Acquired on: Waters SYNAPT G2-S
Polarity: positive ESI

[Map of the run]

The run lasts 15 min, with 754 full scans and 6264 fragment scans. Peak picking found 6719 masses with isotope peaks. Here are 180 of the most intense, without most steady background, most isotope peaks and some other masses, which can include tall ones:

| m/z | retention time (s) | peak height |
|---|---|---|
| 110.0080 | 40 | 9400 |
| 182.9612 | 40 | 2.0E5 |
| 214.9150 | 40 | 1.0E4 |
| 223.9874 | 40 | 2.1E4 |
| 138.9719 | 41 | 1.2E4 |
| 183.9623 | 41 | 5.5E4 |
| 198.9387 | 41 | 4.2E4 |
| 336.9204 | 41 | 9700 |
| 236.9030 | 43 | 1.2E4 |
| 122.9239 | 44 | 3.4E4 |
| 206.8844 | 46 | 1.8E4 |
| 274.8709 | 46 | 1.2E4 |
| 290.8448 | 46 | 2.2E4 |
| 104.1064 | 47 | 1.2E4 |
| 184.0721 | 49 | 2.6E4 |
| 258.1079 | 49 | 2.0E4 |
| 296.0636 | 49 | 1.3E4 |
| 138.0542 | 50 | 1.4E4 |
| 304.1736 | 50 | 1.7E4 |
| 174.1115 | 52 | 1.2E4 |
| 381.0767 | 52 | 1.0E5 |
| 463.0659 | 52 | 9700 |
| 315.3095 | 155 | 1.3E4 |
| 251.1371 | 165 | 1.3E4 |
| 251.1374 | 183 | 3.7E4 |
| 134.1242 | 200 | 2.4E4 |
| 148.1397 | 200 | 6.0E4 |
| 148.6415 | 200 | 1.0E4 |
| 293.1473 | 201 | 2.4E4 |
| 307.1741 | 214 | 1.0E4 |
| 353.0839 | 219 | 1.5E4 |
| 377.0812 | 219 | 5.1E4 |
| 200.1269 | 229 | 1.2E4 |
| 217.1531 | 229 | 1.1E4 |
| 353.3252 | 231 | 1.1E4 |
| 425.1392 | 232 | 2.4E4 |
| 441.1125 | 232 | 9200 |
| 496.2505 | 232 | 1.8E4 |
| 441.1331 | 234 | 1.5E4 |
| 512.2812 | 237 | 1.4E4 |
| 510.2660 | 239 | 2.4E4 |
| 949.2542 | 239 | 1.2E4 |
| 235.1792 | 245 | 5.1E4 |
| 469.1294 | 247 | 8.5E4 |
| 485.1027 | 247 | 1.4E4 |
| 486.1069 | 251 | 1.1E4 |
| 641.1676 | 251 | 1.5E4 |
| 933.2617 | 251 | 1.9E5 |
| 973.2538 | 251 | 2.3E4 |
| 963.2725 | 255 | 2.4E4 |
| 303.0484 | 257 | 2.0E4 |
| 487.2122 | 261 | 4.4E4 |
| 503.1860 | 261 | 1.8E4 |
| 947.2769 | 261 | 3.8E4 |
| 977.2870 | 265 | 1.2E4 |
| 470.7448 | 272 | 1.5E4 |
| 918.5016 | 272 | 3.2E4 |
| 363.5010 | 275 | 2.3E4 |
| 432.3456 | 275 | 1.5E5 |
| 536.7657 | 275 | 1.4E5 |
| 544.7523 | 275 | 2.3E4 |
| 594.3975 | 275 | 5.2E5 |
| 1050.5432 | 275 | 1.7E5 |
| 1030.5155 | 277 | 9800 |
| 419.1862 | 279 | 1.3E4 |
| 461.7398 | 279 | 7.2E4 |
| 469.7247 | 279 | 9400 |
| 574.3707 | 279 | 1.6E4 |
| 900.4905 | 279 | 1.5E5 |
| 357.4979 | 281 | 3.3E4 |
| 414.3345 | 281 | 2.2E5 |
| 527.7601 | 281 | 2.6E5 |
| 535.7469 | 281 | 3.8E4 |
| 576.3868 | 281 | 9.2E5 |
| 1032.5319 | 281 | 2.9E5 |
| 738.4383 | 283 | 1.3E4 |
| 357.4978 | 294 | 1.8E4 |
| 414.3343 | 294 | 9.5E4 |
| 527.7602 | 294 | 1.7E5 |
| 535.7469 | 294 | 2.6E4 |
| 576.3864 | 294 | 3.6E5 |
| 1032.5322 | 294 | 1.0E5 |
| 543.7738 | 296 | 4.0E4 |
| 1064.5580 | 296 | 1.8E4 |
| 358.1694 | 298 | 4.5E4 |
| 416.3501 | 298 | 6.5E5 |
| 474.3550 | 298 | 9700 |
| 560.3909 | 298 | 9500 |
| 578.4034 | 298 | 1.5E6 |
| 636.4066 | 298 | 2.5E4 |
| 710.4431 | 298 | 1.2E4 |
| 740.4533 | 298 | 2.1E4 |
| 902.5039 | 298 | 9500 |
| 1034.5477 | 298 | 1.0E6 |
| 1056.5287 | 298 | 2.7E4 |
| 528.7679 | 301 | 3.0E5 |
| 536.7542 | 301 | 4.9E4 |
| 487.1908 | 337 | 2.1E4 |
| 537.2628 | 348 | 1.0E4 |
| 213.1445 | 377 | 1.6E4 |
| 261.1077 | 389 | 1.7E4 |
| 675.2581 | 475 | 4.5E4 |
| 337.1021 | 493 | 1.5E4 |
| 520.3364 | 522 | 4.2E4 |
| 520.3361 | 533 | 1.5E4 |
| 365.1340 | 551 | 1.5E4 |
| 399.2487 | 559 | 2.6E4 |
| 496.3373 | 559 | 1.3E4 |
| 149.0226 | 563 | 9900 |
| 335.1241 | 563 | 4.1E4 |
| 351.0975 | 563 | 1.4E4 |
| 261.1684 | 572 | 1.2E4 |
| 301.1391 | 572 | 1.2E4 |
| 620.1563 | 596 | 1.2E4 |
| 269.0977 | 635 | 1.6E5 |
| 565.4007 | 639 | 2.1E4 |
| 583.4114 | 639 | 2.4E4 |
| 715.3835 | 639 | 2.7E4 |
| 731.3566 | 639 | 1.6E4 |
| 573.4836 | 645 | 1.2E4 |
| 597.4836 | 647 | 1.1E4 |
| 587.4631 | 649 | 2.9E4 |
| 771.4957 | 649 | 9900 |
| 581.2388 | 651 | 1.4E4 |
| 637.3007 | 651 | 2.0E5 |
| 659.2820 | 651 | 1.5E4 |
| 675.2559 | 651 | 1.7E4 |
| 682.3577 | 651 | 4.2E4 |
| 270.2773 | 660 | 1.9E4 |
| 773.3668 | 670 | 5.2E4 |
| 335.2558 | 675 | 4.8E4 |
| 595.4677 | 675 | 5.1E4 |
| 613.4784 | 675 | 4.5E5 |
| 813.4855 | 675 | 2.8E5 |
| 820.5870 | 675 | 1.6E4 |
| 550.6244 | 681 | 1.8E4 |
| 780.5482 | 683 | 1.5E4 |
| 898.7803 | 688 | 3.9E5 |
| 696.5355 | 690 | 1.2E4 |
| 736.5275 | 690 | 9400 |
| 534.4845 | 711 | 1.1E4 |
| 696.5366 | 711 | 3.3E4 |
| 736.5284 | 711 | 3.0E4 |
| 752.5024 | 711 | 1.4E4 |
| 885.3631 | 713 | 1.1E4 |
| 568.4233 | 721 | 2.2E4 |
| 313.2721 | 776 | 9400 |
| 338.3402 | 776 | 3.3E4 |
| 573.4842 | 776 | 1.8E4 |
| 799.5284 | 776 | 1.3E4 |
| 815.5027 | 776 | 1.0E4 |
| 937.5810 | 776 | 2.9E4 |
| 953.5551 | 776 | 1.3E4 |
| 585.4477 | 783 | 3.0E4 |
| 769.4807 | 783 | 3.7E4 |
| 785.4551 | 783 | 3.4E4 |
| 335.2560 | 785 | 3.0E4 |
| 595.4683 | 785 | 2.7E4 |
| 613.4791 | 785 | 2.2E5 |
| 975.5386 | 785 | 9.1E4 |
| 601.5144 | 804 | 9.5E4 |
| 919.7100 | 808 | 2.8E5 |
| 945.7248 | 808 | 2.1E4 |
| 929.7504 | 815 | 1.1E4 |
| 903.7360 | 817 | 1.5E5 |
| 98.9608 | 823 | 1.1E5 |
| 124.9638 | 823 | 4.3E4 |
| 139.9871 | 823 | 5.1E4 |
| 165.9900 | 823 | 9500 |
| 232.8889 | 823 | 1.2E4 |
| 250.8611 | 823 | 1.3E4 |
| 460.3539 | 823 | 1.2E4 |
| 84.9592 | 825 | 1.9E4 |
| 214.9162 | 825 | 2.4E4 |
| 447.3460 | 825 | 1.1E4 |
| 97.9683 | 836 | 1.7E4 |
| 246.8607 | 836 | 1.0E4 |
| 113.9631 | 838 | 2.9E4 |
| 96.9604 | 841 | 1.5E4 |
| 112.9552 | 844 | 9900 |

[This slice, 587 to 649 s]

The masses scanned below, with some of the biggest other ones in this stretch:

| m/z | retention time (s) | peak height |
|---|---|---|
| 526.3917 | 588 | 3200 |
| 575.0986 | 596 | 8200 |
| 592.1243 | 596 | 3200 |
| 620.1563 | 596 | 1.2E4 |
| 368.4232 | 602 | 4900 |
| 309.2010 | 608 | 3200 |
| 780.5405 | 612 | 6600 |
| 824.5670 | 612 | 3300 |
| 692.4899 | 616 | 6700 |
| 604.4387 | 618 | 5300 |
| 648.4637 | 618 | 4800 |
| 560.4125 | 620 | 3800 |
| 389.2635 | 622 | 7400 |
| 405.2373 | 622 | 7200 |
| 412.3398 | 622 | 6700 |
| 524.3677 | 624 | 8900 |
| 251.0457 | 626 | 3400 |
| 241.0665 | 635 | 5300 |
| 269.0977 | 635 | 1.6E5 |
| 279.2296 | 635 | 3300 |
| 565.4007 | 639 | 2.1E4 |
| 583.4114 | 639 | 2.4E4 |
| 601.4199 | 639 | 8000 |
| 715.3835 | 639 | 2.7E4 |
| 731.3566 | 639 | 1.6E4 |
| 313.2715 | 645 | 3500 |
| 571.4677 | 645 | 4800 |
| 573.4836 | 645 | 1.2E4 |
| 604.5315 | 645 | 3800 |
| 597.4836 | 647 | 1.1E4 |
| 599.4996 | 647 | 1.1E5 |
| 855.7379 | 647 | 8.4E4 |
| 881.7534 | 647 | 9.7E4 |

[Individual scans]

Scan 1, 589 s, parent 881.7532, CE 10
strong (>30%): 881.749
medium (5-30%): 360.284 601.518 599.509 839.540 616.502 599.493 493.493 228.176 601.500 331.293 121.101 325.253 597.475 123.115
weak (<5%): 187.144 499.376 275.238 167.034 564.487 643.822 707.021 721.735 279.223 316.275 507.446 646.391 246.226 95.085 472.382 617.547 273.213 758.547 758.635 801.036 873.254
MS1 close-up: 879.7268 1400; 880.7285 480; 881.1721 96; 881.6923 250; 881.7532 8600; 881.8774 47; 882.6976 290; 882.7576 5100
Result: Unassigned.

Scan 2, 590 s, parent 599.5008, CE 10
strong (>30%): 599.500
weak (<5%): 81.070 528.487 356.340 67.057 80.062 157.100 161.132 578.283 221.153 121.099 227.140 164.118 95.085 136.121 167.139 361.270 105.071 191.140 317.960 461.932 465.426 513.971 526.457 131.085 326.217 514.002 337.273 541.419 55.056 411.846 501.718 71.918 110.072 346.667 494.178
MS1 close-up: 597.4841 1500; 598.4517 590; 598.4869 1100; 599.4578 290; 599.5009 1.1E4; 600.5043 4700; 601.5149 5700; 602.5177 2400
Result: Ion formula probably C39H67O4+. A better scan would help confirm this.

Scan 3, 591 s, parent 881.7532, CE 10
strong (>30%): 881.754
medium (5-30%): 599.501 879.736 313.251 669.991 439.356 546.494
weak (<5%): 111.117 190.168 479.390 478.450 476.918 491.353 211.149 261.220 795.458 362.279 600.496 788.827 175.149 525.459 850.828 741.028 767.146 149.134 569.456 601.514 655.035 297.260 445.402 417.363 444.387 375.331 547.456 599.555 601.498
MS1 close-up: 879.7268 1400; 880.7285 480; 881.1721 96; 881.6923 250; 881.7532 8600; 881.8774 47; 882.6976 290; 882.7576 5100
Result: Ion formula probably C57H101O6+.

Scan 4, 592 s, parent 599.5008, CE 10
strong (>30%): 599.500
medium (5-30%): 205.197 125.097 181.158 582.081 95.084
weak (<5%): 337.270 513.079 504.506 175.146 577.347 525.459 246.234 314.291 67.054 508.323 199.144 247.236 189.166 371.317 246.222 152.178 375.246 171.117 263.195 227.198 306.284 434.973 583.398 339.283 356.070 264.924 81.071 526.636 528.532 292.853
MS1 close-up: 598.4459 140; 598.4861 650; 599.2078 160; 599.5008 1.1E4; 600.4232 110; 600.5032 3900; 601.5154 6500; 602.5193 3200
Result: Ion formula probably C39H67O4+. A better scan would help confirm this.

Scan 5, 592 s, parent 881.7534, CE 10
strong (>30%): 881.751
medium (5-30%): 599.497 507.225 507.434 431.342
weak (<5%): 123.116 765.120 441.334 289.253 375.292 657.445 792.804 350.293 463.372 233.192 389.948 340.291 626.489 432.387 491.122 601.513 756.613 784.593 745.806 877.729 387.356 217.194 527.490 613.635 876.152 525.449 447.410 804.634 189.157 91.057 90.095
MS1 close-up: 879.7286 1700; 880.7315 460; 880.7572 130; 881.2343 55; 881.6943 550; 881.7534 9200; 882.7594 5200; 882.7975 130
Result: Ion formula probably C57H101O6+. A better scan would help confirm this.

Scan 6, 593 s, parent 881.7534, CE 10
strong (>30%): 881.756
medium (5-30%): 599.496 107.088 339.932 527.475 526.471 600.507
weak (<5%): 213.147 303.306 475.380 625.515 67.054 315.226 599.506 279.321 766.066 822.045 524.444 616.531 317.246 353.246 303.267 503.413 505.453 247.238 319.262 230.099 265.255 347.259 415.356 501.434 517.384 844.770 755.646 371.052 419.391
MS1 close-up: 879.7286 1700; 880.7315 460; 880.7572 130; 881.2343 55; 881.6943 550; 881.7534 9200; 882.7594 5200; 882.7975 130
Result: Ion formula probably C57H101O6+.

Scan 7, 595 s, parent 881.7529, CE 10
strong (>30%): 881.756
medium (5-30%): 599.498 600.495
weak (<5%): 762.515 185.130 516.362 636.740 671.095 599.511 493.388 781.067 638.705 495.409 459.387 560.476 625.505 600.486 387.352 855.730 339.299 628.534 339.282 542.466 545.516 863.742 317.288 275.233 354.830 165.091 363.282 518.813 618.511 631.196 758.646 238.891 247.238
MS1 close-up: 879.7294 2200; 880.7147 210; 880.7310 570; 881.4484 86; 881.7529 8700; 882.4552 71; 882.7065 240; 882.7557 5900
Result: Ion formula probably C57H101O6+.

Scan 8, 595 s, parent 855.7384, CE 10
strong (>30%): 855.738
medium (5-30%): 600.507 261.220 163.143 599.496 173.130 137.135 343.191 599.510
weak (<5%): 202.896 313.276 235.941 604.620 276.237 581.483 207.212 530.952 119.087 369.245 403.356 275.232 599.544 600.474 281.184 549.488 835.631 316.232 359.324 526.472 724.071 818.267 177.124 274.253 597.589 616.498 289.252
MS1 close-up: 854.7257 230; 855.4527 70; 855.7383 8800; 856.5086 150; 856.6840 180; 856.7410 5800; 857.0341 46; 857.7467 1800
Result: Ion formula probably C55H99O6+.

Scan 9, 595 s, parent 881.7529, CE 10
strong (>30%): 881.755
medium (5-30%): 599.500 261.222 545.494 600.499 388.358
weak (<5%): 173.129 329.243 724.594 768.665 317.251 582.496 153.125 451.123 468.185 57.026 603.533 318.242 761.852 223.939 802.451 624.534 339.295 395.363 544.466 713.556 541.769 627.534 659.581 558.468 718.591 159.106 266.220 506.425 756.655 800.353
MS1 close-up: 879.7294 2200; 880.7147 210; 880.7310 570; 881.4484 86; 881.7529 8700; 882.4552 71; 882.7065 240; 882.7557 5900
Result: Ion formula probably C57H101O6+.

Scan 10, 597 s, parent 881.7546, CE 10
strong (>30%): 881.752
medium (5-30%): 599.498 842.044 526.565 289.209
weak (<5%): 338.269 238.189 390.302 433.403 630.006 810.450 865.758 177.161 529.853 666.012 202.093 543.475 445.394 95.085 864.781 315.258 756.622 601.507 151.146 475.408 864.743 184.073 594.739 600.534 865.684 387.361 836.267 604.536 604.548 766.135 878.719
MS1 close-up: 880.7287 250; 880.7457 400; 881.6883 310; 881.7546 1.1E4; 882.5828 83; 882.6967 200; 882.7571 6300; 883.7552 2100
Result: Ion formula probably C57H101O6+.

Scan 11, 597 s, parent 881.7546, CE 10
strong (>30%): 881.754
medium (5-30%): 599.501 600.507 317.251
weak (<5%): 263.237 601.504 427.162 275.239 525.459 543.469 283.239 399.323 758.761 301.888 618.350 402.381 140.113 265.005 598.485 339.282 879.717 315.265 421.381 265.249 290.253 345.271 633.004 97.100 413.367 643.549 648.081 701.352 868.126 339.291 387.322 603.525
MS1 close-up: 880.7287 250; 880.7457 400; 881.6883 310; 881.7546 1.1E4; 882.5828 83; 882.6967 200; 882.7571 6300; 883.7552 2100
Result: Ion formula probably C57H101O6+.

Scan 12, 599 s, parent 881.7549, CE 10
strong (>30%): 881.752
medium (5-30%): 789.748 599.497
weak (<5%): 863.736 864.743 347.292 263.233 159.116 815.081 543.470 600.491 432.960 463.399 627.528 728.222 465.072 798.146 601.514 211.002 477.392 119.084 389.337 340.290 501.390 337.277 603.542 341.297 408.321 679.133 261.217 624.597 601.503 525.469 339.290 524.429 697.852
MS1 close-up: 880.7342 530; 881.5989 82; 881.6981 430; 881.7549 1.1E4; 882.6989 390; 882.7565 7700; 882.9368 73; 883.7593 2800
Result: Ion formula probably C57H101O6+.

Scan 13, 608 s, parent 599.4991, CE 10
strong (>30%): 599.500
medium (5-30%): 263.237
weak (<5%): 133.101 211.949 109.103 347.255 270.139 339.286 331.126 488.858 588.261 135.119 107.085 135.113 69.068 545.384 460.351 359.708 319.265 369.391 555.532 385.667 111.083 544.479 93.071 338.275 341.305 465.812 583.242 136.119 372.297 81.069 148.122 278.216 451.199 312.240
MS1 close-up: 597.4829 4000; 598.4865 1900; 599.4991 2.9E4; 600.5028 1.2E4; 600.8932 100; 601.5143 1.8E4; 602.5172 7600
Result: Ion formula probably C39H67O4+.

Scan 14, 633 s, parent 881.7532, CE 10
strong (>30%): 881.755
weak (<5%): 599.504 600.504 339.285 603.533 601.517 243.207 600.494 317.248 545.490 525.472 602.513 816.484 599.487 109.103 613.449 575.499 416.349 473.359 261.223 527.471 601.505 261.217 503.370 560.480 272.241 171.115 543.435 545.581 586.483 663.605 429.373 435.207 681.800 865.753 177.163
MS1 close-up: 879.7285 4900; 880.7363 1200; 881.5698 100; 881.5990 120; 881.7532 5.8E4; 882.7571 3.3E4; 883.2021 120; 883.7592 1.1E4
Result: The ion is C57H101O6+. A better scan would help confirm this.

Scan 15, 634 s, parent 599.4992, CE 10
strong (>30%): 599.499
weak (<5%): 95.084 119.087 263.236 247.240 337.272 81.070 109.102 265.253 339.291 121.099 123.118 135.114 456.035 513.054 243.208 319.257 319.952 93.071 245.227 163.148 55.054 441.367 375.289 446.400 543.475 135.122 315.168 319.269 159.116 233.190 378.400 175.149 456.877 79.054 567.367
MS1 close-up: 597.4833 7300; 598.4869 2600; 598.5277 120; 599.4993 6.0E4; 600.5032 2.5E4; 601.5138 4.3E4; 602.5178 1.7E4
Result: Ion formula probably C39H67O4+.

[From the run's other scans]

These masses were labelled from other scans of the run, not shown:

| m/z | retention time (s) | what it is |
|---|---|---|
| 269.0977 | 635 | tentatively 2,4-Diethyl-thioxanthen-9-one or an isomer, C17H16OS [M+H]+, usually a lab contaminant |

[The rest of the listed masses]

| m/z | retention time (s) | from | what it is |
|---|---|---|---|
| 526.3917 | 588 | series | likely a PEG-type polymer or detergent, one of a series 44.026 Da apart in neutral mass |
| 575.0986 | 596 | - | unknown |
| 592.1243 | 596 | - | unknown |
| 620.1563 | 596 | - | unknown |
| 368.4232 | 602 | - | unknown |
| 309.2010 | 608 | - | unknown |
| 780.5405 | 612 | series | likely a PEG-type polymer or detergent, one of a series 44.026 Da apart in neutral mass |
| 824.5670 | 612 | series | likely a PEG-type polymer or detergent, one of a series 44.026 Da apart in neutral mass |
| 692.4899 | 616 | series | likely a PEG-type polymer or detergent, one of a series 44.026 Da apart in neutral mass |
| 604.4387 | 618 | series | likely a PEG-type polymer or detergent, one of a series 44.026 Da apart in neutral mass |
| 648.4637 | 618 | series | likely a PEG-type polymer or detergent, one of a series 44.026 Da apart in neutral mass |
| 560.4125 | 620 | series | likely a PEG-type polymer or detergent, one of a series 44.026 Da apart in neutral mass |
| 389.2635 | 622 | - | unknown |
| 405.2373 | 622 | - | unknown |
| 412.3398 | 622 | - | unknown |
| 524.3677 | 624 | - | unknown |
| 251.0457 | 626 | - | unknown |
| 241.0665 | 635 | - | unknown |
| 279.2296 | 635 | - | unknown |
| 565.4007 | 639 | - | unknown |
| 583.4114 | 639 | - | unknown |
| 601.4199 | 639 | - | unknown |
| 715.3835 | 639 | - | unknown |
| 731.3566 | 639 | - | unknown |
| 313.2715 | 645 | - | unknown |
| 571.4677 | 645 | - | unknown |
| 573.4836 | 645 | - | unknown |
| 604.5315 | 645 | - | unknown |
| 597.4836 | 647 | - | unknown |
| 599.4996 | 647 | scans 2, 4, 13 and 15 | tentatively C39H67O4+ |
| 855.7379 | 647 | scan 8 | tentatively C55H99O6+ |
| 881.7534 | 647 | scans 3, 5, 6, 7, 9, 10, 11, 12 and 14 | tentatively C57H101O6+ |